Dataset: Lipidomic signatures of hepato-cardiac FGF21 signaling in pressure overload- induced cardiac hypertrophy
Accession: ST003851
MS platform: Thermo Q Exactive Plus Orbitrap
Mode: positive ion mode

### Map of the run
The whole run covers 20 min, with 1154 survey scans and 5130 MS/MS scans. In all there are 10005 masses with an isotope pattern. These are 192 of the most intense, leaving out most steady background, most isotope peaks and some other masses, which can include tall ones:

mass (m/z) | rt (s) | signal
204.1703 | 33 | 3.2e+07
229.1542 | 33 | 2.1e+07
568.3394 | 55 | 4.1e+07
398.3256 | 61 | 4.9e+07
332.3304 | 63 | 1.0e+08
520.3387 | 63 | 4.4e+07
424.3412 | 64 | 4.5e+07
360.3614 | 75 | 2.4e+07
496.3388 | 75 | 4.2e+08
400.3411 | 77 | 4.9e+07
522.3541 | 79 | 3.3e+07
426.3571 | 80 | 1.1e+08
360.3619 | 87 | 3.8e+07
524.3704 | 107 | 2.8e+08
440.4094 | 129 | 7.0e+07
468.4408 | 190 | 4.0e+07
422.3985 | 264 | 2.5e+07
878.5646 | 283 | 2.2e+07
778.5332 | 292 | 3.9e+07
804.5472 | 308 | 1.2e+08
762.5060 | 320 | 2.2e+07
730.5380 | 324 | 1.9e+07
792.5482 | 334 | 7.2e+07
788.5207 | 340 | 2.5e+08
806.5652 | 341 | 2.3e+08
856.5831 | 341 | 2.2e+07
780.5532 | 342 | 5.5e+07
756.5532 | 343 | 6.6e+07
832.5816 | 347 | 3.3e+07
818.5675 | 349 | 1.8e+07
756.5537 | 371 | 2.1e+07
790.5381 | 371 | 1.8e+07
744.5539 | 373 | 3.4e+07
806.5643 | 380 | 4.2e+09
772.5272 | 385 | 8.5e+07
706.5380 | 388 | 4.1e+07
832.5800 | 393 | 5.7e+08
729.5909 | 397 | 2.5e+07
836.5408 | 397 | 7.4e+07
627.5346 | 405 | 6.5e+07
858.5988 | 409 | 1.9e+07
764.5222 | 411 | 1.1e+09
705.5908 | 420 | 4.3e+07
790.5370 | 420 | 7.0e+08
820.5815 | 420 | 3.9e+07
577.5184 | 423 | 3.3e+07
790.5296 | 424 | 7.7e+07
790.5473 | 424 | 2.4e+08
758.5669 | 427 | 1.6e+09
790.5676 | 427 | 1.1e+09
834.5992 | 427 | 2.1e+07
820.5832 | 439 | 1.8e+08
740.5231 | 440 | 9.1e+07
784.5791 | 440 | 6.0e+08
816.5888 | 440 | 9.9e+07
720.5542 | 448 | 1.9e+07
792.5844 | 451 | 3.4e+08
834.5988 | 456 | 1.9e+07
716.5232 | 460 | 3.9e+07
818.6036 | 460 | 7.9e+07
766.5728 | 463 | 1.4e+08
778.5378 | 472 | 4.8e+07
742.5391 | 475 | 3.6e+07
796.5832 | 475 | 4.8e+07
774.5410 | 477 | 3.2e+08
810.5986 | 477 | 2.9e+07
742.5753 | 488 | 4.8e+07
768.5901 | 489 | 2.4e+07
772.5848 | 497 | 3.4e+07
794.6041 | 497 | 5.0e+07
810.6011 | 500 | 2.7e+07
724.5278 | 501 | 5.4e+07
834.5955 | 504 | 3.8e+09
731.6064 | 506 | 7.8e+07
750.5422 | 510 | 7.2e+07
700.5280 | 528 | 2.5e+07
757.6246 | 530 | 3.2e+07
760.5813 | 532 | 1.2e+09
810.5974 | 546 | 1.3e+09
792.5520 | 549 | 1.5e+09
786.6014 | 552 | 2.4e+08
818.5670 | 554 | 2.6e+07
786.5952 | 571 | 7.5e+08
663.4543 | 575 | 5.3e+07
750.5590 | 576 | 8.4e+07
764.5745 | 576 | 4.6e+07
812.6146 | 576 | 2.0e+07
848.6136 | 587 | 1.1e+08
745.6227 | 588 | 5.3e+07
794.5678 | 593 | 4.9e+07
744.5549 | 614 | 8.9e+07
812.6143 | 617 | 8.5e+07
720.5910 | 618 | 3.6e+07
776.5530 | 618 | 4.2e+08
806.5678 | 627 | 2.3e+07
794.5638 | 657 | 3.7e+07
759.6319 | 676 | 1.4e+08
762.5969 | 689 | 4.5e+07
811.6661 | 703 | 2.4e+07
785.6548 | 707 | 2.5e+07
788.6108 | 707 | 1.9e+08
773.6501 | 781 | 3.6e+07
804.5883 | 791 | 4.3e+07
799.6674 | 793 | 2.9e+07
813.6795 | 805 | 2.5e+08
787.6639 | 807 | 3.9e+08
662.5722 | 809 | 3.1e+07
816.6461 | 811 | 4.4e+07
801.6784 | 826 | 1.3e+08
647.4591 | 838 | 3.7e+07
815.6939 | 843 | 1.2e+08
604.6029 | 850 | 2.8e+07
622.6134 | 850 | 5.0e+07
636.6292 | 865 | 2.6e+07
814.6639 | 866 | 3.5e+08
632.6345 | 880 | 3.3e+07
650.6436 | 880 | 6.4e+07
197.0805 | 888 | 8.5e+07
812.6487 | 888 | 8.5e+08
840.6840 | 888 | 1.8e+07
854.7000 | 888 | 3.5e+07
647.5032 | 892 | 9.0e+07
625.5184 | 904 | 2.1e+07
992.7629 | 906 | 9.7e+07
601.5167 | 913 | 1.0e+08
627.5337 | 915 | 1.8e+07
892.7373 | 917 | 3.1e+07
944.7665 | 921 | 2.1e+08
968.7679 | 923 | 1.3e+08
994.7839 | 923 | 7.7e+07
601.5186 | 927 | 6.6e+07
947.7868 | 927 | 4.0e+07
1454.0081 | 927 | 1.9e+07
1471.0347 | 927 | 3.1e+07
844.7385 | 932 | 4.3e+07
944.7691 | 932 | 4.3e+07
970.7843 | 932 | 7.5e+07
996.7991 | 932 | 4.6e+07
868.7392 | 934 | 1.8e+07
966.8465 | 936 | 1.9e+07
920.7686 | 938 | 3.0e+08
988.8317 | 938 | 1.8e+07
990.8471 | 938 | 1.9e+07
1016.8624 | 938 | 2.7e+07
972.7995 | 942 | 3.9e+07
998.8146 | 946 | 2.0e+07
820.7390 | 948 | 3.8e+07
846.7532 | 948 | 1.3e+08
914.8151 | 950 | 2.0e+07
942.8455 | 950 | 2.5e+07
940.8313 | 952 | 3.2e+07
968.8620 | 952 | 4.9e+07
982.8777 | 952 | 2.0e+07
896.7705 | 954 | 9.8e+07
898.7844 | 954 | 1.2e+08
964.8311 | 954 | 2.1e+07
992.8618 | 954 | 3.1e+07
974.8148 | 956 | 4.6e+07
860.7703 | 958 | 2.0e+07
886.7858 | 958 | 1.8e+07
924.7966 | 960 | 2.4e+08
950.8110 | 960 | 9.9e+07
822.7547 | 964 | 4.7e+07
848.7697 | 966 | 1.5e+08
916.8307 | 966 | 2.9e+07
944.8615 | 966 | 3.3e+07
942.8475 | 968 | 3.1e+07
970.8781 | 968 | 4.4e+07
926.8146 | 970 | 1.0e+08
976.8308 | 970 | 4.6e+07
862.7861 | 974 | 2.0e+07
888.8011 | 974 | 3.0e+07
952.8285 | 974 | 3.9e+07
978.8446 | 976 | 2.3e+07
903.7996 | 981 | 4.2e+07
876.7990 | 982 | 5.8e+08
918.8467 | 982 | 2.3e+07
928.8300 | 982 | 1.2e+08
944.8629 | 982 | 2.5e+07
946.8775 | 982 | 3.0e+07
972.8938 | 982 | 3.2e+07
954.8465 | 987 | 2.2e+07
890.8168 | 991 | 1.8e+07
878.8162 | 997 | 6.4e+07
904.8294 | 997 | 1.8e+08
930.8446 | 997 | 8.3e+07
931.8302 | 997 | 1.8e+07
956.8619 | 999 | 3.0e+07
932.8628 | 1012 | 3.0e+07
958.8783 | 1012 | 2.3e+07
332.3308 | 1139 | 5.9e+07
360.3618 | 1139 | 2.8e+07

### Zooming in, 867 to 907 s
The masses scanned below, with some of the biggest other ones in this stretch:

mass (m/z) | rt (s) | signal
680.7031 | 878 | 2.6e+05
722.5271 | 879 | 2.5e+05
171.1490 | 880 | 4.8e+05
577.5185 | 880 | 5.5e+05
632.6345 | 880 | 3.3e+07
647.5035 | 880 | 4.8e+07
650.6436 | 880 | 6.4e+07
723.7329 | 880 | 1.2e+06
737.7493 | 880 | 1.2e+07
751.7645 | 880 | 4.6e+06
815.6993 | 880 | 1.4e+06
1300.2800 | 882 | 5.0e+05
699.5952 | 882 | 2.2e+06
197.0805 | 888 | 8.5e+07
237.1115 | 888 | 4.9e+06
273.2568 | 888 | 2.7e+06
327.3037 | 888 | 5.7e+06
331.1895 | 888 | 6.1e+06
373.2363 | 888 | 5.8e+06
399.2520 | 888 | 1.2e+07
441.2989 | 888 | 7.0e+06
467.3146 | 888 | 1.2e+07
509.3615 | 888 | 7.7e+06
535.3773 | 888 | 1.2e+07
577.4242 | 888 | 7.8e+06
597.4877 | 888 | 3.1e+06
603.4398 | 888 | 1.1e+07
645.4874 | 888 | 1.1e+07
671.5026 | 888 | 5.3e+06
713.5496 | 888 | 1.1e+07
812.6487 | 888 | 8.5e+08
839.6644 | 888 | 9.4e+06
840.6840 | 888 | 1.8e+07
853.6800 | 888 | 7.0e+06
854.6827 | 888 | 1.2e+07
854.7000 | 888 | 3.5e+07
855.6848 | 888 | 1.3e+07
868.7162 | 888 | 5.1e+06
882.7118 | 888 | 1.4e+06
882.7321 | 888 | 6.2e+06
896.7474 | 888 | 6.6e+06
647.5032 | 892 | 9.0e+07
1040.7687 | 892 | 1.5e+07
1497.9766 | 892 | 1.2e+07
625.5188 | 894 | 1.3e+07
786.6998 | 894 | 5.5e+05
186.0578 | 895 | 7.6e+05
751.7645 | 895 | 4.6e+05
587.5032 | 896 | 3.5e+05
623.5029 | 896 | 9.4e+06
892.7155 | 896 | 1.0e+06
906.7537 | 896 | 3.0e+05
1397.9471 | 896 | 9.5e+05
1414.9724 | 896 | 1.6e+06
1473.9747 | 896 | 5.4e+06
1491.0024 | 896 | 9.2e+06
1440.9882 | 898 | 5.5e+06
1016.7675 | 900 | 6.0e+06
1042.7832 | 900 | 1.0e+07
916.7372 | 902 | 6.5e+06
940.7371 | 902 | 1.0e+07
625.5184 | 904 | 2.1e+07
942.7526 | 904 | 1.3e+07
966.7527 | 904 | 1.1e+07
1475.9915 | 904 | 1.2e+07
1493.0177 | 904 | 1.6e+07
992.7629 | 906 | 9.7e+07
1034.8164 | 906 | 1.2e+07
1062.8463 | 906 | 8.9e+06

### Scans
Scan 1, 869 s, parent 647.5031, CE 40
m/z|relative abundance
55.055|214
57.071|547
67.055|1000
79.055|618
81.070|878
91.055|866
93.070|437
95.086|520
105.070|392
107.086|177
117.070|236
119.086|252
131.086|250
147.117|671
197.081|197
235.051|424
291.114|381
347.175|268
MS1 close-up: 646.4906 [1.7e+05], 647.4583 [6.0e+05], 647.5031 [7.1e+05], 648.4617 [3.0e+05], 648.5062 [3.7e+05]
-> Likely formula C43H68O5 ([M+H-H2O]+, ion C43H67O4+). Estimated probability 0.86.
Peak assignments:
  55.055: C4H7+
  57.071: C4H9+
  67.055: C5H7+
  79.055: C6H7+
  81.070: C6H9+
  91.055: C7H7+
  93.070: C7H9+
  95.086: C7H11+
  105.070: C8H9+
  107.086: C8H11+
  117.070: C9H9+
  119.086: C9H11+
  131.086: C10H11+
  147.117: C11H15+
  197.081: C10H13O4+

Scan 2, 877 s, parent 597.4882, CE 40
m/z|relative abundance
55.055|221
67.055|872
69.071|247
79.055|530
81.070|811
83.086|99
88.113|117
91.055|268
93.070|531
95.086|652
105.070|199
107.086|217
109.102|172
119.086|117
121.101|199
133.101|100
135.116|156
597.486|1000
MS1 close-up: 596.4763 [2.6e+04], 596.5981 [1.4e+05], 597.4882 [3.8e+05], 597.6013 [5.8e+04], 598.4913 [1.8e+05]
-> Best ion formula, uncertain: C39H65O4+.
Peak assignments:
  55.055: C4H7+
  67.055: C5H7+
  69.071: C5H9+
  79.055: C6H7+
  81.070: C6H9+
  83.086: C6H11+
  91.055: C7H7+
  93.070: C7H9+
  95.086: C7H11+
  105.070: C8H9+
  107.086: C8H11+
  109.102: C8H13+
  119.086: C9H11+
  121.101: C9H13+
  133.101: C10H13+
  135.116: C10H15+
  597.486: C39H65O4+ precursor

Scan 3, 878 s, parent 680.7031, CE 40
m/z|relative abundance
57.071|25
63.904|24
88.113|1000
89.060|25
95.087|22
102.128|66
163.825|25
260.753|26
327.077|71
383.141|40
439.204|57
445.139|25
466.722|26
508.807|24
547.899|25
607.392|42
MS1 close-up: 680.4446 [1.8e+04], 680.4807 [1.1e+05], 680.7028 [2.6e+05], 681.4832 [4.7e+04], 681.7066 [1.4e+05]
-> Small ions: 102.128 C6H16N+, 88.113 C5H14N+. Tentative formulas, best first: C48H90N+ 0.40. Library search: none.

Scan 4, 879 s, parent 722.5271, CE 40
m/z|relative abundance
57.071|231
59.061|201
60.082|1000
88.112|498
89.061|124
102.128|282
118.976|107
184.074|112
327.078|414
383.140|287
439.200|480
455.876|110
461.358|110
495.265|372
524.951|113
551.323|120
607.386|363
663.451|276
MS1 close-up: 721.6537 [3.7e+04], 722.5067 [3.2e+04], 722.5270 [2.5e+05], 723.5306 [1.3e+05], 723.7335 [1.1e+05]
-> Small ions: 102.128 C6H16N+, 89.061 C4H9O2+, 88.112 C5H14N+, 60.082 C3H10N+, 59.061 C2H7N2+, 57.071 C4H9+. No confident formula. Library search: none.

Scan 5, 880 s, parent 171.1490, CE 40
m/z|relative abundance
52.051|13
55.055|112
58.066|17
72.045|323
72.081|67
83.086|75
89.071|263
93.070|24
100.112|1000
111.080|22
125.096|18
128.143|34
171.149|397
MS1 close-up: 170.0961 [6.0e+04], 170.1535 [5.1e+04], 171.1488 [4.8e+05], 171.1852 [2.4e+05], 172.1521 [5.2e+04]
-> Likely formula C9H18N2O ([M+H]+, ion C9H19N2O+). Estimated probability 0.90.
Peak assignments:
  55.055: C4H7+
  72.045: C3H6NO+ (loss of C6H13N)
  72.081: C4H10N+ (loss of C5H9NO)
  83.086: C6H11+ (loss of C3H8N2O)
  89.071: C3H9N2O+ (loss of C6H10)
  100.112: C6H14N+ (loss of C3H5NO)
  171.149: C9H19N2O+ precursor

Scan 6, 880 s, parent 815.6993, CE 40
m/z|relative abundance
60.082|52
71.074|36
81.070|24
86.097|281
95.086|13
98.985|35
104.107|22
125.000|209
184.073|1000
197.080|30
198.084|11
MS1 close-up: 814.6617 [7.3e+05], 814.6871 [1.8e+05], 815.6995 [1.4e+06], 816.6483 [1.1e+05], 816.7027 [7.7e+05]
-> Level 3: SM 42:1;O2 | C47H95N2O6P | [M+H]+.
Peak assignments:
  60.082: C3H10N+
  86.097: C5H12N+
  125.000: C2H6O4P+
  184.073: C5H15NO4P+

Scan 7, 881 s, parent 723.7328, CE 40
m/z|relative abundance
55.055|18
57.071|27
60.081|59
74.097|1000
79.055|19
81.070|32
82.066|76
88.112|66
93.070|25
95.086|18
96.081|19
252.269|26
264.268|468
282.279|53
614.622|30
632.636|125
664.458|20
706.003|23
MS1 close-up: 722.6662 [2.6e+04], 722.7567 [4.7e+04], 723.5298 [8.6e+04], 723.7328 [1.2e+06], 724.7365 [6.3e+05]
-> Likely formula C46H91NO3 ([M+NH4]+, ion C46H95N2O3+). Estimated probability 0.77. Class: Sphingolipids.
Peak assignments:
  60.081: C3H10N+
  74.097: C4H12N+
  82.066: C5H8N+
  88.112: C5H14N+
  264.268: C18H34N+
  282.279: C18H36NO+

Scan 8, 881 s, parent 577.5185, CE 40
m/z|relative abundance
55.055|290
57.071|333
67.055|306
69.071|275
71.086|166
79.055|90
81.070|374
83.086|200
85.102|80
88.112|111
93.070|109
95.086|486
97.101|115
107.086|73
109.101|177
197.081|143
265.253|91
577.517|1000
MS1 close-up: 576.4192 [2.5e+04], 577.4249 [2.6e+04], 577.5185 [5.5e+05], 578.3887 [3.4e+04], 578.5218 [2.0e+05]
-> The ion is C37H69O4+. Estimated probability 1.00. Class: Glycerolipids.
Peak assignments:
  55.055: C4H7+
  57.071: C4H9+
  67.055: C5H7+
  69.071: C5H9+
  71.086: C5H11+
  79.055: C6H7+
  81.070: C6H9+
  83.086: C6H11+
  85.102: C6H13+
  93.070: C7H9+
  95.086: C7H11+
  97.101: C7H13+
  107.086: C8H11+
  109.101: C8H13+
  197.081: C10H13O4+
  265.253: C18H33O+
  577.517: C37H69O4+ precursor

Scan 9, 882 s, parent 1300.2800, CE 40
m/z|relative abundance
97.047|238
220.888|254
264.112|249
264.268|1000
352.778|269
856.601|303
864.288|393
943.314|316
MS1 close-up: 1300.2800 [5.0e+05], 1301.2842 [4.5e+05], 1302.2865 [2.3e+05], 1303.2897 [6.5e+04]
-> The ion is C84H167N2O6+. A better scan would help confirm this. Much of the strong signal is not assigned to this ion.

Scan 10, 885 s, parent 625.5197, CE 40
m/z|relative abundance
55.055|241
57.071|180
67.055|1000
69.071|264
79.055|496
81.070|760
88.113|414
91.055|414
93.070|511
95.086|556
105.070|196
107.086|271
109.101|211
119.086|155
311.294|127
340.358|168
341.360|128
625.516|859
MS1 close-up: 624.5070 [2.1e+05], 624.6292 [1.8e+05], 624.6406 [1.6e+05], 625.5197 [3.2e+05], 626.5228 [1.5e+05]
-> Small ions: 119.086 C9H11+, 109.101 C8H13+, 107.086 C8H11+, 105.070 C8H9+, 95.086 C7H11+, 93.070 C7H9+, 91.055 C7H7+, 88.113 C5H14N+, 81.070 C6H9+, 79.055 C6H7+, 69.071 C5H9+, 67.055 C5H7+, 57.071 C4H9+, 55.055 C4H7+. No confident formula. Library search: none.

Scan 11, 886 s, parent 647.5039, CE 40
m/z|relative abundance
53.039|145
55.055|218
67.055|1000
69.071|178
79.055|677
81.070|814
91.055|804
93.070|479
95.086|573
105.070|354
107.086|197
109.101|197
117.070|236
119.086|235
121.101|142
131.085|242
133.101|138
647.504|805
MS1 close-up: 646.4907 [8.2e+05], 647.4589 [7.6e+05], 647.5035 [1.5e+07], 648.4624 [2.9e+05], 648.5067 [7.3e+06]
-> Likely formula C43H68O5 ([M+H-H2O]+, ion C43H67O4+). Estimated probability 0.88.
Peak assignments:
  53.039: C4H5+
  55.055: C4H7+
  67.055: C5H7+
  69.071: C5H9+
  79.055: C6H7+
  81.070: C6H9+
  91.055: C7H7+
  93.070: C7H9+
  95.086: C7H11+
  105.070: C8H9+
  107.086: C8H11+
  109.101: C8H13+
  117.070: C9H9+
  119.086: C9H11+
  121.101: C9H13+
  131.085: C10H11+
  133.101: C10H13+
  647.504: C43H67O4+ precursor

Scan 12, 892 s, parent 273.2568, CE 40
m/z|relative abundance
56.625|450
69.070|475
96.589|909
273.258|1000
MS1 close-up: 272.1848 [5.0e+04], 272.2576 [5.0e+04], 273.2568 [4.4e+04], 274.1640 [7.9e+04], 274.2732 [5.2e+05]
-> The ion is C20H33+. A better scan would help confirm this.

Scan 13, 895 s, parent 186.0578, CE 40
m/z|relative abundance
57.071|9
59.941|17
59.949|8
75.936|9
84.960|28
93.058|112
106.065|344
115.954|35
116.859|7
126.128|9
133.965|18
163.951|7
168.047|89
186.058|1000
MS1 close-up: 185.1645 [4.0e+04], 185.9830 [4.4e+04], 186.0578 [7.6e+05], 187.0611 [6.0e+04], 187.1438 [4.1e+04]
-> Best ion formula, uncertain: C8H12NO2S+. The call may need more than this one scan. Estimated probability 0.65.
Peak assignments:
  93.058: C6H7N+•
  106.065: C7H8N+ (loss of CH4O2S)
  186.058: C8H12NO2S+ precursor

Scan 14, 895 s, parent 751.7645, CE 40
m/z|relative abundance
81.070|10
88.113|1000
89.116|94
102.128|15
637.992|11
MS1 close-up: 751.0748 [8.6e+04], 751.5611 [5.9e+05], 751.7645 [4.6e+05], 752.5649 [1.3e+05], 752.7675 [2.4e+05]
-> Small ions: 88.113 C5H14N+. Tentative formulas, best first: C48H99N2O3+ 0.39. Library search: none. The spectrum may be mixed.

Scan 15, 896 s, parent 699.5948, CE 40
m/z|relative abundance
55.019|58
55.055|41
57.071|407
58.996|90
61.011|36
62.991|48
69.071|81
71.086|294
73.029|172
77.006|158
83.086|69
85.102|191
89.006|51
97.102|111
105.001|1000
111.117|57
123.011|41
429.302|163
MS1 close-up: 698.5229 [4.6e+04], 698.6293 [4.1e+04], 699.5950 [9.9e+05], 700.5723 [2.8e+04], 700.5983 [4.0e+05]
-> Likely formula C42H82O5S ([M+H]+, ion C42H83O5S+). Estimated probability 0.71.
Chance of each structure for C42H82O5S [M+H]+:
  octadecyl 3-(3-octadecoxy-3-oxopropyl)sulfinylpropanoate, CCCCCCCCCCCCCCCCCCOC(=O)CCS(=O)CCC(=O)OCCCCCCCCCCCCCCCCCC 0.26
  none of these 0.74
Peak assignments:
  55.019: C3H3O+
  55.055: C4H7+
  57.071: C4H9+
  58.996: C2H3S+
  62.991: CH3OS+
  69.071: C5H9+
  71.086: C5H11+
  73.029: C3H5O2+
  77.006: C2H5OS+
  83.086: C6H11+
  85.102: C6H13+
  89.006: C3H5OS+
  97.102: C7H13+
  105.001: C3H5O2S+
  111.117: C8H15+
  123.011: C3H7O3S+
  429.302: C24H45O4S+

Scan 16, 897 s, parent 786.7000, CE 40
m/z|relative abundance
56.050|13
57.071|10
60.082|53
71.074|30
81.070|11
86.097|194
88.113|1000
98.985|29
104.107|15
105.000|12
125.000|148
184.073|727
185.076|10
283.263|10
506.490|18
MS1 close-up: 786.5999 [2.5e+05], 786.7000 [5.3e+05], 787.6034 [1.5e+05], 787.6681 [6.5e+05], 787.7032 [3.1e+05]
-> Small ions: 88.113 C5H14N+, 86.097 C5H12N+, 60.082 C3H10N+. No confident formula. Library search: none.

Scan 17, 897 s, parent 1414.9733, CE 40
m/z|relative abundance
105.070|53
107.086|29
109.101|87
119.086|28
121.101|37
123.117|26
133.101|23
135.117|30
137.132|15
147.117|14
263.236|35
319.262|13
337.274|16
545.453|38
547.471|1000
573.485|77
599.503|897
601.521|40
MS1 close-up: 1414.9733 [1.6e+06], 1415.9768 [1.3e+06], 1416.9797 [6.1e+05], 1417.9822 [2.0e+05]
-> Best ion formula, uncertain: C77H142NO17P2+. Much of the strong signal is not assigned to this ion.

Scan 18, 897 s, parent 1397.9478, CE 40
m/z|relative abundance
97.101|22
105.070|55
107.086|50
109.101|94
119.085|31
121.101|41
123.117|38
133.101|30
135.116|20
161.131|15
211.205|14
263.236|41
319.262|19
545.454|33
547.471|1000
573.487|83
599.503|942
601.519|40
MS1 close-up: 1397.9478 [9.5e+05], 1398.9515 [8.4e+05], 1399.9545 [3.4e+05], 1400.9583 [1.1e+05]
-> The ion is C77H139O17P2+. Much of the strong signal is not assigned to this ion.

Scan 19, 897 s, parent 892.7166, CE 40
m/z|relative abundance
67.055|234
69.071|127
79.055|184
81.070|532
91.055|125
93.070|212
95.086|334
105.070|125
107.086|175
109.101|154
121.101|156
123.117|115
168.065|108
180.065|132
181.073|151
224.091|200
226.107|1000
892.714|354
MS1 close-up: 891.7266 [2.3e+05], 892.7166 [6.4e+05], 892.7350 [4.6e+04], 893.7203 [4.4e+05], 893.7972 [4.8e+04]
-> Small ions: 123.117 C9H15+, 121.101 C9H13+, 109.101 C8H13+, 107.086 C8H11+, 105.070 C8H9+, 95.086 C7H11+, 93.070 C7H9+, 91.055 C7H7+, 81.070 C6H9+, 79.055 C6H7+, 69.071 C5H9+, 67.055 C5H7+. No confident formula. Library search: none.

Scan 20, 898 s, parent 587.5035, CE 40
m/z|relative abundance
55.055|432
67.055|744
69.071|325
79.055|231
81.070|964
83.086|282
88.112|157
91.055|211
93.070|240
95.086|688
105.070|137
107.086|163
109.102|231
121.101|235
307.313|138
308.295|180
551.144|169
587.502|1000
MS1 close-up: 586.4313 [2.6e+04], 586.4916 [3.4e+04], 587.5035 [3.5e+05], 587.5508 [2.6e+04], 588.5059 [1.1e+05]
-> Likely formula C38H68O5 ([M+H-H2O]+, ion C38H67O4+). Estimated probability 0.76.
Peak assignments:
  55.055: C4H7+
  67.055: C5H7+
  69.071: C5H9+
  79.055: C6H7+
  81.070: C6H9+
  83.086: C6H11+
  91.055: C7H7+
  93.070: C7H9+
  95.086: C7H11+
  105.070: C8H9+
  107.086: C8H11+
  109.102: C8H13+
  121.101: C9H13+
  587.502: C38H67O4+ precursor

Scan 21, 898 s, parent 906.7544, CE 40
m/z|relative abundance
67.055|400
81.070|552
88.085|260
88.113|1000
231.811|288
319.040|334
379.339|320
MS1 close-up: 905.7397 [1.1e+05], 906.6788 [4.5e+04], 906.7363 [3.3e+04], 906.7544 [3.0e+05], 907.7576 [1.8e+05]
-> Best ion formula, uncertain: C58H100NO6+. Estimated probability 0.80.
Peak assignments:
  67.055: C5H7+
  81.070: C6H9+
  379.339: C28H43+

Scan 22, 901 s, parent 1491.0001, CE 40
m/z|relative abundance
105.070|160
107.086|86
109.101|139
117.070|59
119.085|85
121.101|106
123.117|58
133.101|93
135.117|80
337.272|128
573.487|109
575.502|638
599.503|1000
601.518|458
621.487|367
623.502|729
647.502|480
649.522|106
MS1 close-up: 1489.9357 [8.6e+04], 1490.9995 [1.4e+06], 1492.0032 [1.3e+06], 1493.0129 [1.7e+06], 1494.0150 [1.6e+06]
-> Best ion formula, uncertain: C81H147NNaO17P2+. Another ion of the same compound would help confirm this. Much of the strong signal is not assigned to this ion.

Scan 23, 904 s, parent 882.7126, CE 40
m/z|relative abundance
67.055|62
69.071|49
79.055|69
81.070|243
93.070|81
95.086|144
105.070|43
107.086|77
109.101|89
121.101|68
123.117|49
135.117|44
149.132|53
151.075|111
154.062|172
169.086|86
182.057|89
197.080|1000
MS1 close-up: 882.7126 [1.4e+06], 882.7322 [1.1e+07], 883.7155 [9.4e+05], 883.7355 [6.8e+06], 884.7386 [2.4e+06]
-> Small ions: 149.132 C11H17+, 121.101 C9H13+, 109.101 C8H13+, 107.086 C8H11+, 95.086 C7H11+, 93.070 C7H9+, 81.070 C6H9+, 79.055 C6H7+, 67.055 C5H7+. No confident formula. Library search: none. The spectrum may be mixed.

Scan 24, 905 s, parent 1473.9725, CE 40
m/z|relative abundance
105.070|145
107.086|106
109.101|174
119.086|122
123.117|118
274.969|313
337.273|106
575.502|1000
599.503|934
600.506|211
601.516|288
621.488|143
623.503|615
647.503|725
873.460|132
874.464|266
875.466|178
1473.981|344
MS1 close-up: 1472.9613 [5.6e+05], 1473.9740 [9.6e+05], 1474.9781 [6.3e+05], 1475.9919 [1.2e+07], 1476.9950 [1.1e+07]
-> The ion is C81H144NaO17P2+. A better scan would help confirm this. Much of the strong signal is not assigned to this ion.

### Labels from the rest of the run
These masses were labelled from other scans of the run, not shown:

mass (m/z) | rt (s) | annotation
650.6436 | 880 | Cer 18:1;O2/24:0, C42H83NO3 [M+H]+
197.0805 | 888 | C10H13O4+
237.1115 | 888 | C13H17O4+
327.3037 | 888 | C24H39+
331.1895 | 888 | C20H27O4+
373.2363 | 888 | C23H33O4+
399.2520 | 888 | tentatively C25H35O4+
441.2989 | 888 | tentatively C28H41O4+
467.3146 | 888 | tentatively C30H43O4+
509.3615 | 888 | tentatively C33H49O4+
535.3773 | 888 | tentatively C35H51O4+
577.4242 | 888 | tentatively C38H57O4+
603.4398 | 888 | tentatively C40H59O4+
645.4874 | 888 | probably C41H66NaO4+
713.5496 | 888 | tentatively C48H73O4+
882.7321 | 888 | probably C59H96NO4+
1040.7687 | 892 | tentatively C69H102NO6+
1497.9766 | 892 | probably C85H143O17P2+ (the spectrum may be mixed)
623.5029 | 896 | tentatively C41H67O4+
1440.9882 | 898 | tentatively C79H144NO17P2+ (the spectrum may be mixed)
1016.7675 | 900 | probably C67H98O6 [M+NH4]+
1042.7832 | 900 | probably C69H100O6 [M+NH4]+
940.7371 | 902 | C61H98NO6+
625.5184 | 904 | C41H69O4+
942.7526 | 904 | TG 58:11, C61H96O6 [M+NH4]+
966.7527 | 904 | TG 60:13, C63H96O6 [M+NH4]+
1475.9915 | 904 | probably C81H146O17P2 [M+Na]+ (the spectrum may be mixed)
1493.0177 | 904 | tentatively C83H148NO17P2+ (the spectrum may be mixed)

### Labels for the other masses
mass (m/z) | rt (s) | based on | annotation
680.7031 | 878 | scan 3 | unlabelled
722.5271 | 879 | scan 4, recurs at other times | unlabelled (perhaps background, or a peak's tail)
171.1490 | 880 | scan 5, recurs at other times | probably C9H18N2O [M+H]+ (perhaps background, or a peak's tail)
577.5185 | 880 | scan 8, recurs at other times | C37H69O4+ (perhaps background, or a peak's tail)
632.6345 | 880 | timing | probably [M+H-H2O]+ of the molecule that gives 650.6436 (Cer 18:1;O2/24:0)
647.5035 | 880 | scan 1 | probably C43H68O5 [M+H-H2O]+
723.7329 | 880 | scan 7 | probably C46H91NO3 [M+NH4]+
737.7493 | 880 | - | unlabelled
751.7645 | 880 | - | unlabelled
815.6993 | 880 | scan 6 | SM 42:1;O2, C47H95N2O6P [M+H]+
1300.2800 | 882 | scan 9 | probably C84H167N2O6+ (the spectrum may be mixed)
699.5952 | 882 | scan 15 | probably C42H82O5S [M+H]+
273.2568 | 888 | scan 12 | probably C20H33+
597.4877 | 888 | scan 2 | tentatively C39H65O4+
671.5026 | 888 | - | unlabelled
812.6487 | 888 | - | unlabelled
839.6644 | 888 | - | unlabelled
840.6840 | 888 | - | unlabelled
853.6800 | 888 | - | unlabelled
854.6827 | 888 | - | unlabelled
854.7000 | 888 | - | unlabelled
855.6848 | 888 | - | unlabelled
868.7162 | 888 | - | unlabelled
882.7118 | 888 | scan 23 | unlabelled
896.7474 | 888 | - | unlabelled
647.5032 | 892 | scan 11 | probably C43H68O5 [M+H-H2O]+
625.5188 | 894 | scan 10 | unlabelled
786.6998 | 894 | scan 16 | unlabelled
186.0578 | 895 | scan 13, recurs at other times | tentatively C8H12NO2S+ (perhaps background, or a peak's tail)
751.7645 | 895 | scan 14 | unlabelled
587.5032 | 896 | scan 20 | probably C38H68O5 [M+H-H2O]+
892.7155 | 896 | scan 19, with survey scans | probably an isotope peak of 890.7216
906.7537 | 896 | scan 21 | tentatively C58H100NO6+
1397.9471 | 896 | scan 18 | probably C77H139O17P2+ (the spectrum may be mixed)
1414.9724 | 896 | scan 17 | tentatively C77H142NO17P2+ (the spectrum may be mixed)
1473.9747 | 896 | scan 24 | probably C81H144NaO17P2+ (the spectrum may be mixed)
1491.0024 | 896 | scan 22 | tentatively C81H147NNaO17P2+ (the spectrum may be mixed)
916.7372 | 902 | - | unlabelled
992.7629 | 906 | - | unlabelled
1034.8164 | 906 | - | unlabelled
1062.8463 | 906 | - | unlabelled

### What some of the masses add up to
- At 880 s, 2 masses probably come from one molecule, Cer 18:1;O2/24:0 (C42H83NO3): 650.6436 [M+H]+ and 632.6345 [M+H-H2O]+.